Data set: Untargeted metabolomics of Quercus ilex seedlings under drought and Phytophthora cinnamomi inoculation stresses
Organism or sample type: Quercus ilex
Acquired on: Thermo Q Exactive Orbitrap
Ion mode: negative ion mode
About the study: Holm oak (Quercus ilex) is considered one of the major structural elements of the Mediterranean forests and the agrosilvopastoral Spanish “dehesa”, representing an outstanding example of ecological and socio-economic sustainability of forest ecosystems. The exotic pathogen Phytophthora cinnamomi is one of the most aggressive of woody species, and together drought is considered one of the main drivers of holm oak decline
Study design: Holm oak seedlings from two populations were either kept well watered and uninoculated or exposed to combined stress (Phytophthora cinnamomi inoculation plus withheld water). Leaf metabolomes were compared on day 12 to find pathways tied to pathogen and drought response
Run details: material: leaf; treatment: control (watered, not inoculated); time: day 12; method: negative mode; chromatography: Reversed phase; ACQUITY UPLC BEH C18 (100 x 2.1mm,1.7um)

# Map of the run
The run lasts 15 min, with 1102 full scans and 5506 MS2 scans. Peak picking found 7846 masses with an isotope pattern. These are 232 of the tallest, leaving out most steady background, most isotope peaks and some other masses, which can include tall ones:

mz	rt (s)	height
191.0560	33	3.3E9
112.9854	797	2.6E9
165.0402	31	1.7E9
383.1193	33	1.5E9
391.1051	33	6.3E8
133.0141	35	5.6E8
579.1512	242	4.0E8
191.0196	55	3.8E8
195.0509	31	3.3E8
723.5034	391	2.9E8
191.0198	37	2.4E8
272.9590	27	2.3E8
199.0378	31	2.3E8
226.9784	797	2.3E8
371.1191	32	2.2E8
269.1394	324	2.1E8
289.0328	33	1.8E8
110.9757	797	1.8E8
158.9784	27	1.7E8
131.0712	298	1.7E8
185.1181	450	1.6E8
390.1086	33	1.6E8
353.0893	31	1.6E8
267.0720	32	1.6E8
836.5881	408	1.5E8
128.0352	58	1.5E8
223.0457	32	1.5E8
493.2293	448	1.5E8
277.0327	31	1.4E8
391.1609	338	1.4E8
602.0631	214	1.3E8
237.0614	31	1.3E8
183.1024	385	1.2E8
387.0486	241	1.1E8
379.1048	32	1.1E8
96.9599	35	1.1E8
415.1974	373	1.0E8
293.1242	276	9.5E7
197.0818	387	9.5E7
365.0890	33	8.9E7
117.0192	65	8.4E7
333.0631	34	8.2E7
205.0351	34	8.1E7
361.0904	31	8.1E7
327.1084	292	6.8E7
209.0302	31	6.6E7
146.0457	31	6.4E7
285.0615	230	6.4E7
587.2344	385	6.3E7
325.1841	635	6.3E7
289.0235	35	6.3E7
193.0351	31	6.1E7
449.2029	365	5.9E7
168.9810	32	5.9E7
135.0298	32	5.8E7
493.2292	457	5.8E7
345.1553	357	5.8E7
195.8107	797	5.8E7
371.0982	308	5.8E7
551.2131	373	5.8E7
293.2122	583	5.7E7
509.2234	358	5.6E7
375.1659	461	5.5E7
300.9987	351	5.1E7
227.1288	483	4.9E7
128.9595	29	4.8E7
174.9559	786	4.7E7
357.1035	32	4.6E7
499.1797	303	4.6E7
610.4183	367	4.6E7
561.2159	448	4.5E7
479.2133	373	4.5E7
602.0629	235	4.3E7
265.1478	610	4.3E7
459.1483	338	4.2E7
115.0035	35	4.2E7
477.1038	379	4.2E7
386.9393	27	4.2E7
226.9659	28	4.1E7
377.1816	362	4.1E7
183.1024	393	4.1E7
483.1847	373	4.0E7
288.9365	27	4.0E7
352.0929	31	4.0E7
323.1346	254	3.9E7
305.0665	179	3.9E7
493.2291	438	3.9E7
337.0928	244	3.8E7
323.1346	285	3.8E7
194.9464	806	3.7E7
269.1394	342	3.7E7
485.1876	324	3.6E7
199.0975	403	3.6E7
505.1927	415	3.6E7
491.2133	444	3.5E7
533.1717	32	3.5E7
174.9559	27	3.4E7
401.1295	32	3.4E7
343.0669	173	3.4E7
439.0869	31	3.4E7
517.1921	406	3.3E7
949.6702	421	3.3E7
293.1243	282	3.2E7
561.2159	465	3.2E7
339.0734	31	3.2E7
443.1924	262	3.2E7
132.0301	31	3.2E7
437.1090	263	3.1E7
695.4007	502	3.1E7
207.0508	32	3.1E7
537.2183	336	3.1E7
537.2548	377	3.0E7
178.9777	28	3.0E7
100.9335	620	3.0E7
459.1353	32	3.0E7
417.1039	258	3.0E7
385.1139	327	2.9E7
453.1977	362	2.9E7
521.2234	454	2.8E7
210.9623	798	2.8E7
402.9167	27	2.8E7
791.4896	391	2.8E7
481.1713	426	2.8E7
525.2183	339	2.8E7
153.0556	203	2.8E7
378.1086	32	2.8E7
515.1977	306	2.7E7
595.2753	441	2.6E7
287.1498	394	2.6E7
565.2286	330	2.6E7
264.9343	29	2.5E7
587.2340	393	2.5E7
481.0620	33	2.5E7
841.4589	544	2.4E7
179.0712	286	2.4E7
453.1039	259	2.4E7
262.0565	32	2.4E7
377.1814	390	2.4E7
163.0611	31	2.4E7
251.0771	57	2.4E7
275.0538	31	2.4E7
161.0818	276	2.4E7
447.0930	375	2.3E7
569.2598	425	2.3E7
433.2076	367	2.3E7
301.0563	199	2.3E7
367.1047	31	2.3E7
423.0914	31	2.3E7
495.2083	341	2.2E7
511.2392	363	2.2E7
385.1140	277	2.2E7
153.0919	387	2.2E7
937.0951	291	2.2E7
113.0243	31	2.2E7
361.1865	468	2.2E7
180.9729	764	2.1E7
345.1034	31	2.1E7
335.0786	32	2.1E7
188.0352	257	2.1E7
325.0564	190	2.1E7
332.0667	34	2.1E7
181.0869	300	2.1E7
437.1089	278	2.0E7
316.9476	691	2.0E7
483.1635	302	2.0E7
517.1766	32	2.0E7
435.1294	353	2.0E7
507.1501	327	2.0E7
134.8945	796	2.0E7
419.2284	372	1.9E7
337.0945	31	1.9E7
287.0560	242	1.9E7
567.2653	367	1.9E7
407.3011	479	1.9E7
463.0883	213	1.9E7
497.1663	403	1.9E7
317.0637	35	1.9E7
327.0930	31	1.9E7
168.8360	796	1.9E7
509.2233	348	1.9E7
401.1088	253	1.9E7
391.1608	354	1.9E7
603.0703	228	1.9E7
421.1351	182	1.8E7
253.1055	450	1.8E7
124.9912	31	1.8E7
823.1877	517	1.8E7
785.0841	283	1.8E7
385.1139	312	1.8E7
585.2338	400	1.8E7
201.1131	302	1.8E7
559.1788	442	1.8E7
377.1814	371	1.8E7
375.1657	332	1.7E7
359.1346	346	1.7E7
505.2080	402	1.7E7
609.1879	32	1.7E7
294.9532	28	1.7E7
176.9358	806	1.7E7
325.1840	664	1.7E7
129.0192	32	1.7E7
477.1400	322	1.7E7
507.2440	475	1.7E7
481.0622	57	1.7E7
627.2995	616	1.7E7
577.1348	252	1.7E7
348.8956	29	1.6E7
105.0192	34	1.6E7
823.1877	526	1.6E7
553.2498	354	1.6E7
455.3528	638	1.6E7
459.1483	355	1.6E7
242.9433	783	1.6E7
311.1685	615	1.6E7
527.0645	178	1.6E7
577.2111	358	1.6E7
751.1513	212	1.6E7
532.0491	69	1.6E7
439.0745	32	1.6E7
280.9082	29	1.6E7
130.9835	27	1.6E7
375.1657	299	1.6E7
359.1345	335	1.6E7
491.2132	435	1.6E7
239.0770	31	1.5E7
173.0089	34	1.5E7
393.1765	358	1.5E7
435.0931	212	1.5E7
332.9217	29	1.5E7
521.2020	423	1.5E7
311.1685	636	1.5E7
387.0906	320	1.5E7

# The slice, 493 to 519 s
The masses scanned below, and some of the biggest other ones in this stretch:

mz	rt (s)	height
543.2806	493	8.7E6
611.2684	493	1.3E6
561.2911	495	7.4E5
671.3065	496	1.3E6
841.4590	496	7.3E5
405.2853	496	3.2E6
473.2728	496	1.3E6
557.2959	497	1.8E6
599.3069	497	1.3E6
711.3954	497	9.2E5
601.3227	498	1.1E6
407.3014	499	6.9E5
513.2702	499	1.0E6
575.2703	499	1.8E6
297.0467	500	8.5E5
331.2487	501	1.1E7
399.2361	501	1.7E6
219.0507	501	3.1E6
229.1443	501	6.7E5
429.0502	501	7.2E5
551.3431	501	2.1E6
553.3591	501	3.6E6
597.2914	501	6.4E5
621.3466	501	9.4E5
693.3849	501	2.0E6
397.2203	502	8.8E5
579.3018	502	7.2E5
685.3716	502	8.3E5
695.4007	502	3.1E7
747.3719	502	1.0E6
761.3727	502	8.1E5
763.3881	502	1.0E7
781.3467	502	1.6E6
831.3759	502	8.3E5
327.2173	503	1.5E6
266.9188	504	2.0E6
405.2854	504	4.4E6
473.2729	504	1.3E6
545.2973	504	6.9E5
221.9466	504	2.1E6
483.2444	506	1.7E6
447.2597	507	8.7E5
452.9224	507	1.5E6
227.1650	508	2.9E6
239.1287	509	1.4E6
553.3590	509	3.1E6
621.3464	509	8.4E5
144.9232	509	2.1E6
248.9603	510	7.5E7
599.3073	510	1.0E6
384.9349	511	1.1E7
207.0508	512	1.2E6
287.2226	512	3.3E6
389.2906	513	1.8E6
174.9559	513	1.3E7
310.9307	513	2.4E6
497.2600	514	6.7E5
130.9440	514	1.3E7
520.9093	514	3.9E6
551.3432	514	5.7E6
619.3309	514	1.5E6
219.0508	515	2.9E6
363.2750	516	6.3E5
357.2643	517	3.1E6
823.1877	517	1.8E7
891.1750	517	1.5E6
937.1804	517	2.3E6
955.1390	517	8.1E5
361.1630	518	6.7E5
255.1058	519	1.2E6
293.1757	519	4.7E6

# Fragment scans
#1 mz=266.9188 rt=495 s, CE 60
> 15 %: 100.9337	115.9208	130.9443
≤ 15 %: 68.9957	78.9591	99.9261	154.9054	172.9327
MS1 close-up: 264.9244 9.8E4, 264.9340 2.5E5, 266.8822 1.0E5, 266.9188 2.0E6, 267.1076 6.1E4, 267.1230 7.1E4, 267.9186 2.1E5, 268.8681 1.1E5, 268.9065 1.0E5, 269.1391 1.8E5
Reads as inorganic or metal-containing ion.

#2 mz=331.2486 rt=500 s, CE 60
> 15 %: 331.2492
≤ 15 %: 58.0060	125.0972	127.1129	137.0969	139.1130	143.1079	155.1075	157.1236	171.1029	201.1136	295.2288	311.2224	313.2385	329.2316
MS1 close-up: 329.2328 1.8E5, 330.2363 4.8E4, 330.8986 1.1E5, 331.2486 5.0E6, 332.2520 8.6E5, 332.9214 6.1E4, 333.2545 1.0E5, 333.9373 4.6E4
The ion is C18H35O5-. Class: Fatty Acyls.
Peak formulas, by exact mass: 125.0972 = C8H13O-; 127.1129 = C8H15O-; 137.0969 = C9H13O-; 139.1130 = C9H15O- loss of C9H20O4; 143.1079 = C8H15O2- loss of C10H20O3; 155.1075 = C9H15O2- loss of C9H20O3; 157.1236 = C9H17O2- loss of C9H18O3; 171.1029 = C9H15O3- loss of C9H20O2; 201.1136 = C10H17O4- loss of C8H18O; 295.2288 = C18H31O3- loss of 2 H2O; 313.2385 = C18H33O4- loss of H2O; 331.2492 = C18H35O5- precursor

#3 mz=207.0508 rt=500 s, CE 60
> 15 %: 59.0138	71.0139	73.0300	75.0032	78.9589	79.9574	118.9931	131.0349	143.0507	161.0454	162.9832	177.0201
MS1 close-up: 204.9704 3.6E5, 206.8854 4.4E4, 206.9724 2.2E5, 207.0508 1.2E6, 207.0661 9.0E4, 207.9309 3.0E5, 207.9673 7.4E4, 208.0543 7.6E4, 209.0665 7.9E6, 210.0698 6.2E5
The ion is C7H11O7-. Much of the strong signal is not assigned to this ion.

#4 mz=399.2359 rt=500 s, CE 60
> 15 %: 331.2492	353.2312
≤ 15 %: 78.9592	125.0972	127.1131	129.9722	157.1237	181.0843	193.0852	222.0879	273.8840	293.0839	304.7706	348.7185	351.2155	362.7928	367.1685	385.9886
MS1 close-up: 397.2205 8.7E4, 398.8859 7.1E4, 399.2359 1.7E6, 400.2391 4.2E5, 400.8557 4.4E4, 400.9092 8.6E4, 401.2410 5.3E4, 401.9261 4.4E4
Tentative composition C19H36NaO7-. Class: Fatty Acyls. Another ion of the same compound would help confirm this.
Peak formulas, by exact mass: 127.1131 = C8H15O-; 193.0852 = C9H14NaO3-; 331.2492 = C18H35O5- loss of CHNaO2; 351.2155 = C18H32NaO5- loss of CH4O2; 353.2312 = C18H34NaO5- loss of CH2O2

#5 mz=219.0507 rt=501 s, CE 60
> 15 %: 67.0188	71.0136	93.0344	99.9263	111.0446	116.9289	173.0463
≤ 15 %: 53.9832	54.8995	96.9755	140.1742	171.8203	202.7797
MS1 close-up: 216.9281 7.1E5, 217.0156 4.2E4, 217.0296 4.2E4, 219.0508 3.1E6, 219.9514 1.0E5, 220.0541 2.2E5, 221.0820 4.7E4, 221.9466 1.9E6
The ion is C8H11O7-. Class: Organooxygen compounds. This scan alone may not settle the call.
Peak formulas, by exact mass: 67.0188 = C4H3O- loss of C4H8O6; 71.0136 = C3H3O2- loss of C5H8O5; 93.0344 = C6H5O- loss of C2H6O6; 111.0446 = C6H7O2- loss of C2H4O5; 173.0463 = C7H9O5- loss of CH2O2

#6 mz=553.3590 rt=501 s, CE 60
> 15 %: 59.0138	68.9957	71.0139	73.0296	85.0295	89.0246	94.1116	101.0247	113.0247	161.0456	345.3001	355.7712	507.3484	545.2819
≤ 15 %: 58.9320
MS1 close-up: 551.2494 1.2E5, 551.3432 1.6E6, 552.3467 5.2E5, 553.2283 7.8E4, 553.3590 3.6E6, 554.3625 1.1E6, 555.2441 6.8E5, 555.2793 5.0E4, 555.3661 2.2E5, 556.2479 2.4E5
The ion is C27H53O11-.
Peak formulas, by exact mass: 59.0138 = C2H3O2-; 71.0139 = C3H3O2-; 73.0296 = C3H5O2-; 85.0295 = C4H5O2-; 89.0246 = C3H5O3-; 101.0247 = C4H5O3-; 113.0247 = C5H5O3-; 161.0456 = C6H9O5-

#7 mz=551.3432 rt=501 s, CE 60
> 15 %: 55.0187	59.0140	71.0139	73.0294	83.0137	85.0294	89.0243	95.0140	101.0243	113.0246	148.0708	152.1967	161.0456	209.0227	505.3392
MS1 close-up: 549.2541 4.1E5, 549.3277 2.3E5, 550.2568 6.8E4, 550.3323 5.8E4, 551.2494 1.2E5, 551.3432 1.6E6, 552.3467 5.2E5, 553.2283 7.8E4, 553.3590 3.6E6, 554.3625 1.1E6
The ion is C27H51O11-.
Peak formulas, by exact mass: 55.0187 = C3H3O-; 59.0140 = C2H3O2-; 71.0139 = C3H3O2-; 73.0294 = C3H5O2-; 83.0137 = C4H3O2-; 85.0294 = C4H5O2-; 89.0243 = C3H5O3-; 95.0140 = C5H3O2-; 101.0243 = C4H5O3-; 113.0246 = C5H5O3-; 161.0456 = C6H9O5-; 505.3392 = C26H49O9- loss of CH2O2

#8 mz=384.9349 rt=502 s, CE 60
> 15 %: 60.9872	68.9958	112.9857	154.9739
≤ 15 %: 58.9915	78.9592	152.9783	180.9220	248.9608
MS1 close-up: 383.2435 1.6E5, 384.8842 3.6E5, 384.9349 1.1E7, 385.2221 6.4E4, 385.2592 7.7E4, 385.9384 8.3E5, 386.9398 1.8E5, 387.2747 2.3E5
Reads as inorganic or metal-containing ion.

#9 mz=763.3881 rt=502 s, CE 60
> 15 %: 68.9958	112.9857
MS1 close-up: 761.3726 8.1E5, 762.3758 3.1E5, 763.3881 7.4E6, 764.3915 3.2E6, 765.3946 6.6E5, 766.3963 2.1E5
Tentative composition C38H60NaO14-. Another ion of the same compound would help confirm this.
Peak formulas, by exact mass: 68.9958 = CH2NaO2-; 112.9857 = C2H2NaO4-

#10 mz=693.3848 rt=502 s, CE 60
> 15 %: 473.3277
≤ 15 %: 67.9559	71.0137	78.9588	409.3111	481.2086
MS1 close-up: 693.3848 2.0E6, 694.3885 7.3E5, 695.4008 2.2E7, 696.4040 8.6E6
The ion is C37H57O12-. Class: Prenol lipids.
Peak formulas, by exact mass: 409.3111 = C28H41O2-; 473.3277 = C29H45O5-; 481.2086 = C24H33O10-

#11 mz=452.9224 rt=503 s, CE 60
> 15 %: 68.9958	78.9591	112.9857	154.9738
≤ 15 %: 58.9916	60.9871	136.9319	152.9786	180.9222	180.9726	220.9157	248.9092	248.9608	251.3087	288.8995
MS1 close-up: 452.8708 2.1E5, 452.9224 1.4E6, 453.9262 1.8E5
Reads as inorganic or metal-containing ion.

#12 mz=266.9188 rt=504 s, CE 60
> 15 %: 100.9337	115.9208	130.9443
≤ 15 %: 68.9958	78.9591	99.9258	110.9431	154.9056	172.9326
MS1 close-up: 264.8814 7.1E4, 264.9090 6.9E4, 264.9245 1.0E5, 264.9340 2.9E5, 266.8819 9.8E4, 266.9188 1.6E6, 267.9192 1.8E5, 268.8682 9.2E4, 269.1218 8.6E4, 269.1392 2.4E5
Reads as inorganic or metal-containing ion.

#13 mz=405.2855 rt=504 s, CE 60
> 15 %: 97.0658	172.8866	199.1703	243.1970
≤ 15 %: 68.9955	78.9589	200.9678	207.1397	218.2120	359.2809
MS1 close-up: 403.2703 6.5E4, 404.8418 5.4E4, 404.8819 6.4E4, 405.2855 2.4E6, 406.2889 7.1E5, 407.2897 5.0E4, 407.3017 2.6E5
The ion is C21H41O7-.
Peak formulas, by exact mass: 97.0658 = C6H9O-; 199.1703 = C12H23O2-; 207.1397 = C13H19O2-; 243.1970 = C14H27O3- loss of C7H14O4; 359.2809 = C20H39O5- loss of CH2O2

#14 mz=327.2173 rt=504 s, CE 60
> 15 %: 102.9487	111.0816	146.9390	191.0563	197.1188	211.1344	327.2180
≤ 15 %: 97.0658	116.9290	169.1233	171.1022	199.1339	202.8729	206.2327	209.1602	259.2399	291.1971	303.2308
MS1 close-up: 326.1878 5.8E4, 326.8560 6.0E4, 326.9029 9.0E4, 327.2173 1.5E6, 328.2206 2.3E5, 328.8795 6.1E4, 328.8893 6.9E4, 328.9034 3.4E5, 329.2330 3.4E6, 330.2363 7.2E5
Likely formula C18H32O5 ([M-H]-, ion C18H31O5-).
Peak formulas, by exact mass: 97.0658 = C6H9O-; 111.0816 = C7H11O-; 169.1233 = C10H17O2- loss of C8H14O3; 171.1022 = C9H15O3- loss of C9H16O2; 197.1188 = C11H17O3- loss of C7H14O2; 199.1339 = C11H19O3- loss of C7H12O2; 211.1344 = C12H19O3- loss of C6H12O2; 291.1971 = C18H27O3- loss of 2 H2O; 327.2180 = C18H31O5- precursor

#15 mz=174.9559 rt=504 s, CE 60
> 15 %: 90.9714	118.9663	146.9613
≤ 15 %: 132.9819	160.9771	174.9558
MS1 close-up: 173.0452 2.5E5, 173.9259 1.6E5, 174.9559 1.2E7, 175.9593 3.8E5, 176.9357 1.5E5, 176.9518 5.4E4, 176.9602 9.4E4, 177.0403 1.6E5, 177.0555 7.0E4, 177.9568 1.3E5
Reads as calcium adduct ion (CaC3H3O6-).

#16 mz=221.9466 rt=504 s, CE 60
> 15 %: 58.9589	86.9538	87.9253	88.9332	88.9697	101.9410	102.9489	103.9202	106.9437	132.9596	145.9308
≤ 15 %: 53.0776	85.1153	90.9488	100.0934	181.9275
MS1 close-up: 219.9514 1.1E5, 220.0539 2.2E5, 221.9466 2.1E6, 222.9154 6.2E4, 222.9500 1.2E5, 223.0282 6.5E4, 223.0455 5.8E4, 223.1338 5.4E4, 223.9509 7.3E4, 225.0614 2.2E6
Reads as inorganic or metal-containing ion.

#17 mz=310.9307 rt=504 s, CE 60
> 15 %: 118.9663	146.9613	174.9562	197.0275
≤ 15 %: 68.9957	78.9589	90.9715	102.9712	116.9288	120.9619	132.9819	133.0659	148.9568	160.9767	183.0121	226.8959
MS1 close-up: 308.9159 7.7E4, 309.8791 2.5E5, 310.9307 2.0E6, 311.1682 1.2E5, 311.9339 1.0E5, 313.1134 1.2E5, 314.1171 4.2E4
Reads as inorganic or metal-containing ion.

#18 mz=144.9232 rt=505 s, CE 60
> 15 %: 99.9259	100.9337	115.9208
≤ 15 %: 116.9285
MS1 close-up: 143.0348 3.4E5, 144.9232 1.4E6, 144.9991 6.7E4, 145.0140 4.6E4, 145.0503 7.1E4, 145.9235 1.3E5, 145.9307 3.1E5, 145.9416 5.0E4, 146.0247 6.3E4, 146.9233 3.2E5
Reads as inorganic or metal-containing ion.

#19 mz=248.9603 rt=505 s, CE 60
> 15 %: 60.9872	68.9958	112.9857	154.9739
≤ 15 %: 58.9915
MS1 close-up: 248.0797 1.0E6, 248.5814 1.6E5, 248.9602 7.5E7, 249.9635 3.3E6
Reads as inorganic or metal-containing ion.

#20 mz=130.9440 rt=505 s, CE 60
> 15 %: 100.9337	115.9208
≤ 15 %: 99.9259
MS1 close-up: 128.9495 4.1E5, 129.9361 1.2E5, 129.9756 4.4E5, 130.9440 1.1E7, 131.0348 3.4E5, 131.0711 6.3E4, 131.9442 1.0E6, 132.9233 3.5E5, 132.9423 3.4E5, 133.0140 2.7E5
Reads as inorganic or metal-containing ion.

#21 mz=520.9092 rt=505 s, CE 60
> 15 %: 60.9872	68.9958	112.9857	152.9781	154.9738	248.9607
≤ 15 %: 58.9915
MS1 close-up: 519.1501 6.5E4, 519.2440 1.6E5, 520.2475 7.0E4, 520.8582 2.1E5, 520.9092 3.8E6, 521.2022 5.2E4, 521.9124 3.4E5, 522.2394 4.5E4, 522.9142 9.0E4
Reads as inorganic or metal-containing ion.

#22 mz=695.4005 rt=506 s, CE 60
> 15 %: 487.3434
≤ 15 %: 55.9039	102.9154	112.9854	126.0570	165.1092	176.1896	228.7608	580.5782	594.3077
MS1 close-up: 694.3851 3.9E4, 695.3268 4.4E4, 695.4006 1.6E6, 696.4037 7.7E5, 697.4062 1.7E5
Tentative composition C37H59O12-. Class: Prenol lipids.
Candidates for C36H58O10 [M+HCOO]-, with the chance of each: Pedunculoside, CC1CCC2(C(=O)OC3OC(CO)C(O)C(O)C3O)CCC3(C)C(=CCC4C5(C)CCC(O)C(C)(CO)C5CCC43C)C2C1(C)O 0.12; something else 0.88
Peak formulas, by exact mass: 487.3434 = C30H47O5-

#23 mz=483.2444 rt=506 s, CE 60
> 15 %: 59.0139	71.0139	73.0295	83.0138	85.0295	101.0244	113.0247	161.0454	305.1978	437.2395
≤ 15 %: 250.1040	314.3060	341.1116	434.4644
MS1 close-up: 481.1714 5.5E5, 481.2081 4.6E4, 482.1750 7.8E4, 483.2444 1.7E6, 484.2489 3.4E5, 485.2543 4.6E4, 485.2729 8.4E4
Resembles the [M+HCOO]- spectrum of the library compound (CCCOC1OC(CO)C(O)C(O)C1OC1OCC(O)C(O)C1O, m/z 399.1508); the precursor differs by +C6H12. That gives C20H38O10 ([M+HCOO]-). The link is tentative.
Peak formulas, by exact mass: 59.0139 = C2H3O2-; 71.0139 = C3H3O2-; 73.0295 = C3H5O2-; 83.0138 = C4H3O2-; 85.0295 = C4H5O2-; 101.0244 = C4H5O3-; 113.0247 = C5H5O3-; 161.0454 = C6H9O5-; 305.1978 = C15H29O6- loss of C6H10O6; 437.2395 = C20H37O10- loss of CH2O2

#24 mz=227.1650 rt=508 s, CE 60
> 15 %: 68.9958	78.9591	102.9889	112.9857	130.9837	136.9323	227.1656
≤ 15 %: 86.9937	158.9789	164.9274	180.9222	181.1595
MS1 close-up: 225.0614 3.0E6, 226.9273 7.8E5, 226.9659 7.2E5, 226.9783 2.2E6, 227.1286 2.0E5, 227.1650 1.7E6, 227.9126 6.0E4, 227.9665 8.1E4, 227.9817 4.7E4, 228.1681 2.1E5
Tentative composition C13H23O3-. Much of the strong signal is not assigned to this ion. The spectrum may be mixed.

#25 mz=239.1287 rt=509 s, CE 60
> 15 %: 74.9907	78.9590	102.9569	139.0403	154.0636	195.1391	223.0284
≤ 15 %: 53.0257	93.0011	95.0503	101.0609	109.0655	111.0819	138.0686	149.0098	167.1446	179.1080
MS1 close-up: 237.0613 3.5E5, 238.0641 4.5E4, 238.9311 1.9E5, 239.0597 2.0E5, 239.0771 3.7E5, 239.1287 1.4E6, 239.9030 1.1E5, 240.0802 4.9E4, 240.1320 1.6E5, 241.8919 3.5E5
The ion is C13H19O4-.
Peak formulas, by exact mass: 95.0503 = C6H7O- loss of C7H12O3; 101.0609 = C5H9O2- loss of C8H10O2; 109.0655 = C7H9O- loss of C6H10O3; 111.0819 = C7H11O- loss of C6H8O3; 139.0403 = C7H7O3- loss of C6H12O; 154.0636 = C8H10O3-•; 167.1446 = C11H19O- loss of C2O3; 179.1080 = C11H15O2- loss of C2H4O2; 195.1391 = C12H19O2- loss of CO2

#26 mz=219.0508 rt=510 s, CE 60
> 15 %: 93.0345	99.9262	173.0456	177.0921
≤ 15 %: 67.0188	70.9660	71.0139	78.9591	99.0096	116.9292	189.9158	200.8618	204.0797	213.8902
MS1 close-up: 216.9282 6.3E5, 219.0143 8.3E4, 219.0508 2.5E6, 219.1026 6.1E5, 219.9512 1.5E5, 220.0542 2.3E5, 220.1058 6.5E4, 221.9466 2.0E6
The ion is C8H11O7-.

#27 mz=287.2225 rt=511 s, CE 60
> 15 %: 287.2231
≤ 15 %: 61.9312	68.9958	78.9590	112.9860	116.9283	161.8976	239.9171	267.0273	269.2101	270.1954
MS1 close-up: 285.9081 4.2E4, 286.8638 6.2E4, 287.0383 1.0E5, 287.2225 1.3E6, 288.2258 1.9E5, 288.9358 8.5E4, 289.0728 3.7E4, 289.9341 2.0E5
Tentative composition C16H31O4-. This scan alone may not settle the call.

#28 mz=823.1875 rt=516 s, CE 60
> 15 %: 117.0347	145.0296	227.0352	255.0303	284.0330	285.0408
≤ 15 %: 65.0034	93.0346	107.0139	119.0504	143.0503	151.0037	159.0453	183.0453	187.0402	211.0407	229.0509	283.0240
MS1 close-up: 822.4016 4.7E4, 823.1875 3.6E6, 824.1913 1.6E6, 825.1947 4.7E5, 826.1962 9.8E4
Tentatively CC(=O)OC1C(COC(=O)C=Cc2ccc(O)cc2)OC(Oc2c(-c3ccc(O)cc3)oc3cc(O)cc(O)c3c2=O)C(OC(=O)C=Cc2ccc(O)cc2)C1OC(C)=O or a related isomer (C43H36O17, [M-H]-). Class: Flavonoids.
Candidates for C43H36O17 [M-H]-, with the chance of each: CC(=O)OC1C(COC(=O)C=Cc2ccc(O)cc2)OC(Oc2c(-c3ccc(O)cc3)oc3cc(O)cc(O)c3c2=O)C(OC(=O)C=Cc2ccc(O)cc2)C1OC(C)=O 0.22; CC(=O)OCC1OC(Oc2c(-c3ccc(O)cc3)oc3cc(O)cc(O)c3c2=O)C(OC(=O)C=Cc2ccc(O)cc2)C(OC(C)=O)C1OC(=O)C=Cc1ccc(O)cc1 0.11; CC(=O)OC1C(Oc2c(-c3ccc(O)cc3)oc3cc(O)cc(O)c3c2=O)OC(COC(=O)C=Cc2ccc(O)cc2)C(OC(=O)C=Cc2ccc(O)cc2)C1OC(C)=O 0.09; something else 0.58
Peak formulas, by exact mass: 65.0034 = C4HO-; 93.0346 = C6H5O-; 117.0347 = C8H5O-; 119.0504 = C8H7O-; 143.0503 = C10H7O-; 145.0296 = C9H5O2-; 159.0453 = C10H7O2-; 183.0453 = C12H7O2-; 187.0402 = C11H7O3-; 211.0407 = C13H7O3-; 227.0352 = C13H7O4-; 229.0509 = C13H9O4-; 284.0330 = C15H8O6-•; 285.0408 = C15H9O6-

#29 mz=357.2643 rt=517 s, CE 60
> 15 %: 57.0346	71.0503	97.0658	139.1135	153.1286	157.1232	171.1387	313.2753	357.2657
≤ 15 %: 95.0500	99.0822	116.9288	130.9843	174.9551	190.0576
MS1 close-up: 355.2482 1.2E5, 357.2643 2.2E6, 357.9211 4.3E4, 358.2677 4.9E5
Likely formula C20H38O5 ([M-H]-, ion C20H37O5-).
Peak formulas, by exact mass: 57.0346 = C3H5O-; 71.0503 = C4H7O-; 95.0500 = C6H7O-; 97.0658 = C6H9O-; 99.0822 = C6H11O-; 139.1135 = C9H15O-; 153.1286 = C10H17O-; 157.1232 = C9H17O2-; 171.1387 = C10H19O2- loss of C10H18O3; 313.2753 = C19H37O3- loss of CO2; 357.2657 = C20H37O5- precursor

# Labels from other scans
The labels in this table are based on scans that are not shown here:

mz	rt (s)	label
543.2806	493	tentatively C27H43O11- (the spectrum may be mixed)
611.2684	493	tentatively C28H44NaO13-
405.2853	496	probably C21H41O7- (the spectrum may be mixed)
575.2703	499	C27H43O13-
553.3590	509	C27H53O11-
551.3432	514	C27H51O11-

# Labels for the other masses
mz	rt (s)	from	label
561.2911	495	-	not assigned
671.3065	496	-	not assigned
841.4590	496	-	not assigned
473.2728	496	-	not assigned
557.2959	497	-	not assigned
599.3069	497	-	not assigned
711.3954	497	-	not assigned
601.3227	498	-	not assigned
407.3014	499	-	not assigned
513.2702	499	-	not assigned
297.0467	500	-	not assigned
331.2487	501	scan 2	C18H35O5-
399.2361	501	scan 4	tentatively C19H36NaO7-
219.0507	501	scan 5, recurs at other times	probably C8H11O7- (perhaps background, or a peak's tail)
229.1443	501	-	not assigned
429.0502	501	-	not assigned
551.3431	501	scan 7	C27H51O11-
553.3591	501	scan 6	C27H53O11-
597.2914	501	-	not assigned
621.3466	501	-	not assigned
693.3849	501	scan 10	C37H57O12-
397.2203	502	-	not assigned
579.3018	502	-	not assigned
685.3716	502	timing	probably [M+Cl]- of the molecule that gives 695.4007 (tentatively C36H58O10)
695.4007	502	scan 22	tentatively C37H59O12-, which with 685.3716 and 763.3881 fits [M+HCOO]- of C36H58O10
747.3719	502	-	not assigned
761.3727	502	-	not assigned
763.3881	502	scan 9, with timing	probably [M+HCOO+HCOONa]- of the molecule that gives 695.4007 (tentatively C36H58O10)
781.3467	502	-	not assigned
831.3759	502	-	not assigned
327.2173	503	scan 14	probably C18H32O5 [M-H]-
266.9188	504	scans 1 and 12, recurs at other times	probably an inorganic or metal-containing ion (perhaps background, or a peak's tail)
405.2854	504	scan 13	C21H41O7-
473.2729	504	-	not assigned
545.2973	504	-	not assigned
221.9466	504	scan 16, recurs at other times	probably an inorganic or metal-containing ion (perhaps background, or a peak's tail)
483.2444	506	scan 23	probably C20H38O10 [M+HCOO]-
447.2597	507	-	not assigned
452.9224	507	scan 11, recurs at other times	probably an inorganic or metal-containing ion (perhaps background, or a peak's tail)
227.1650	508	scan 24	tentatively C13H23O3- (the spectrum may be mixed)
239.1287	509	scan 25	C13H19O4-
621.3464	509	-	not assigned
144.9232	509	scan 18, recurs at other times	probably an inorganic or metal-containing ion (perhaps background, or a peak's tail)
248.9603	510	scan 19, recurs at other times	probably an inorganic or metal-containing ion (perhaps background, or a peak's tail)
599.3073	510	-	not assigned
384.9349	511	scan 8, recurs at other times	probably an inorganic or metal-containing ion (perhaps background, or a peak's tail)
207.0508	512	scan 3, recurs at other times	probably C7H11O7- (the spectrum may be mixed) (perhaps background, or a peak's tail)
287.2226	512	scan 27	tentatively C16H31O4-
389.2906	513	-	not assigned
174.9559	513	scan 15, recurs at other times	probably a calcium adduct ion (perhaps background, or a peak's tail)
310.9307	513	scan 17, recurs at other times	probably an inorganic or metal-containing ion (perhaps background, or a peak's tail)
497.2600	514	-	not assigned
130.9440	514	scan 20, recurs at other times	probably an inorganic or metal-containing ion (perhaps background, or a peak's tail)
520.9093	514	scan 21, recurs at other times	probably an inorganic or metal-containing ion (perhaps background, or a peak's tail)
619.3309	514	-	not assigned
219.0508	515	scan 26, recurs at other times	probably C8H11O7- (perhaps background, or a peak's tail)
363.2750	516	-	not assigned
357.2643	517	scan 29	probably C20H38O5 [M-H]-
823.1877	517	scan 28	tentatively CC(=O)OC1C(COC(=O)C=Cc2ccc(O)cc2)OC(Oc2c(-c3ccc(O)cc3)oc3cc(O)cc(O)c3c2=O)C(OC(=O)C=Cc2ccc(O)cc2)C1OC(C)=O or an isomer, C43H36O17 [M-H]-
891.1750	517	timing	probably [M-H+HCOONa]- of the molecule that gives 823.1877 (C43H36O17)
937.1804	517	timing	probably [M+CF3COO]- of the molecule that gives 823.1877 (C43H36O17)
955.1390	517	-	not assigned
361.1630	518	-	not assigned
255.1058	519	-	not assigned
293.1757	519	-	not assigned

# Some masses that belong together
- At 502 s, 3 masses probably come from one molecule, C36H58O10: 695.4007 [M+HCOO]-, 685.3716 [M+Cl]- and 763.3881 [M+HCOO+HCOONa]-.
- At 517 s, 3 masses probably come from one molecule, tentatively CC(=O)OC1C(COC(=O)C=Cc2ccc(O)cc2)OC(Oc2c(-c3ccc(O)cc3)oc3cc(O)cc(O)c3c2=O)C(OC(=O)C=Cc2ccc(O)cc2)C1OC(C)=O or an isomer (C43H36O17): 823.1877 [M-H]-, 891.1750 [M-H+HCOONa]- and 937.1804 [M+CF3COO]-.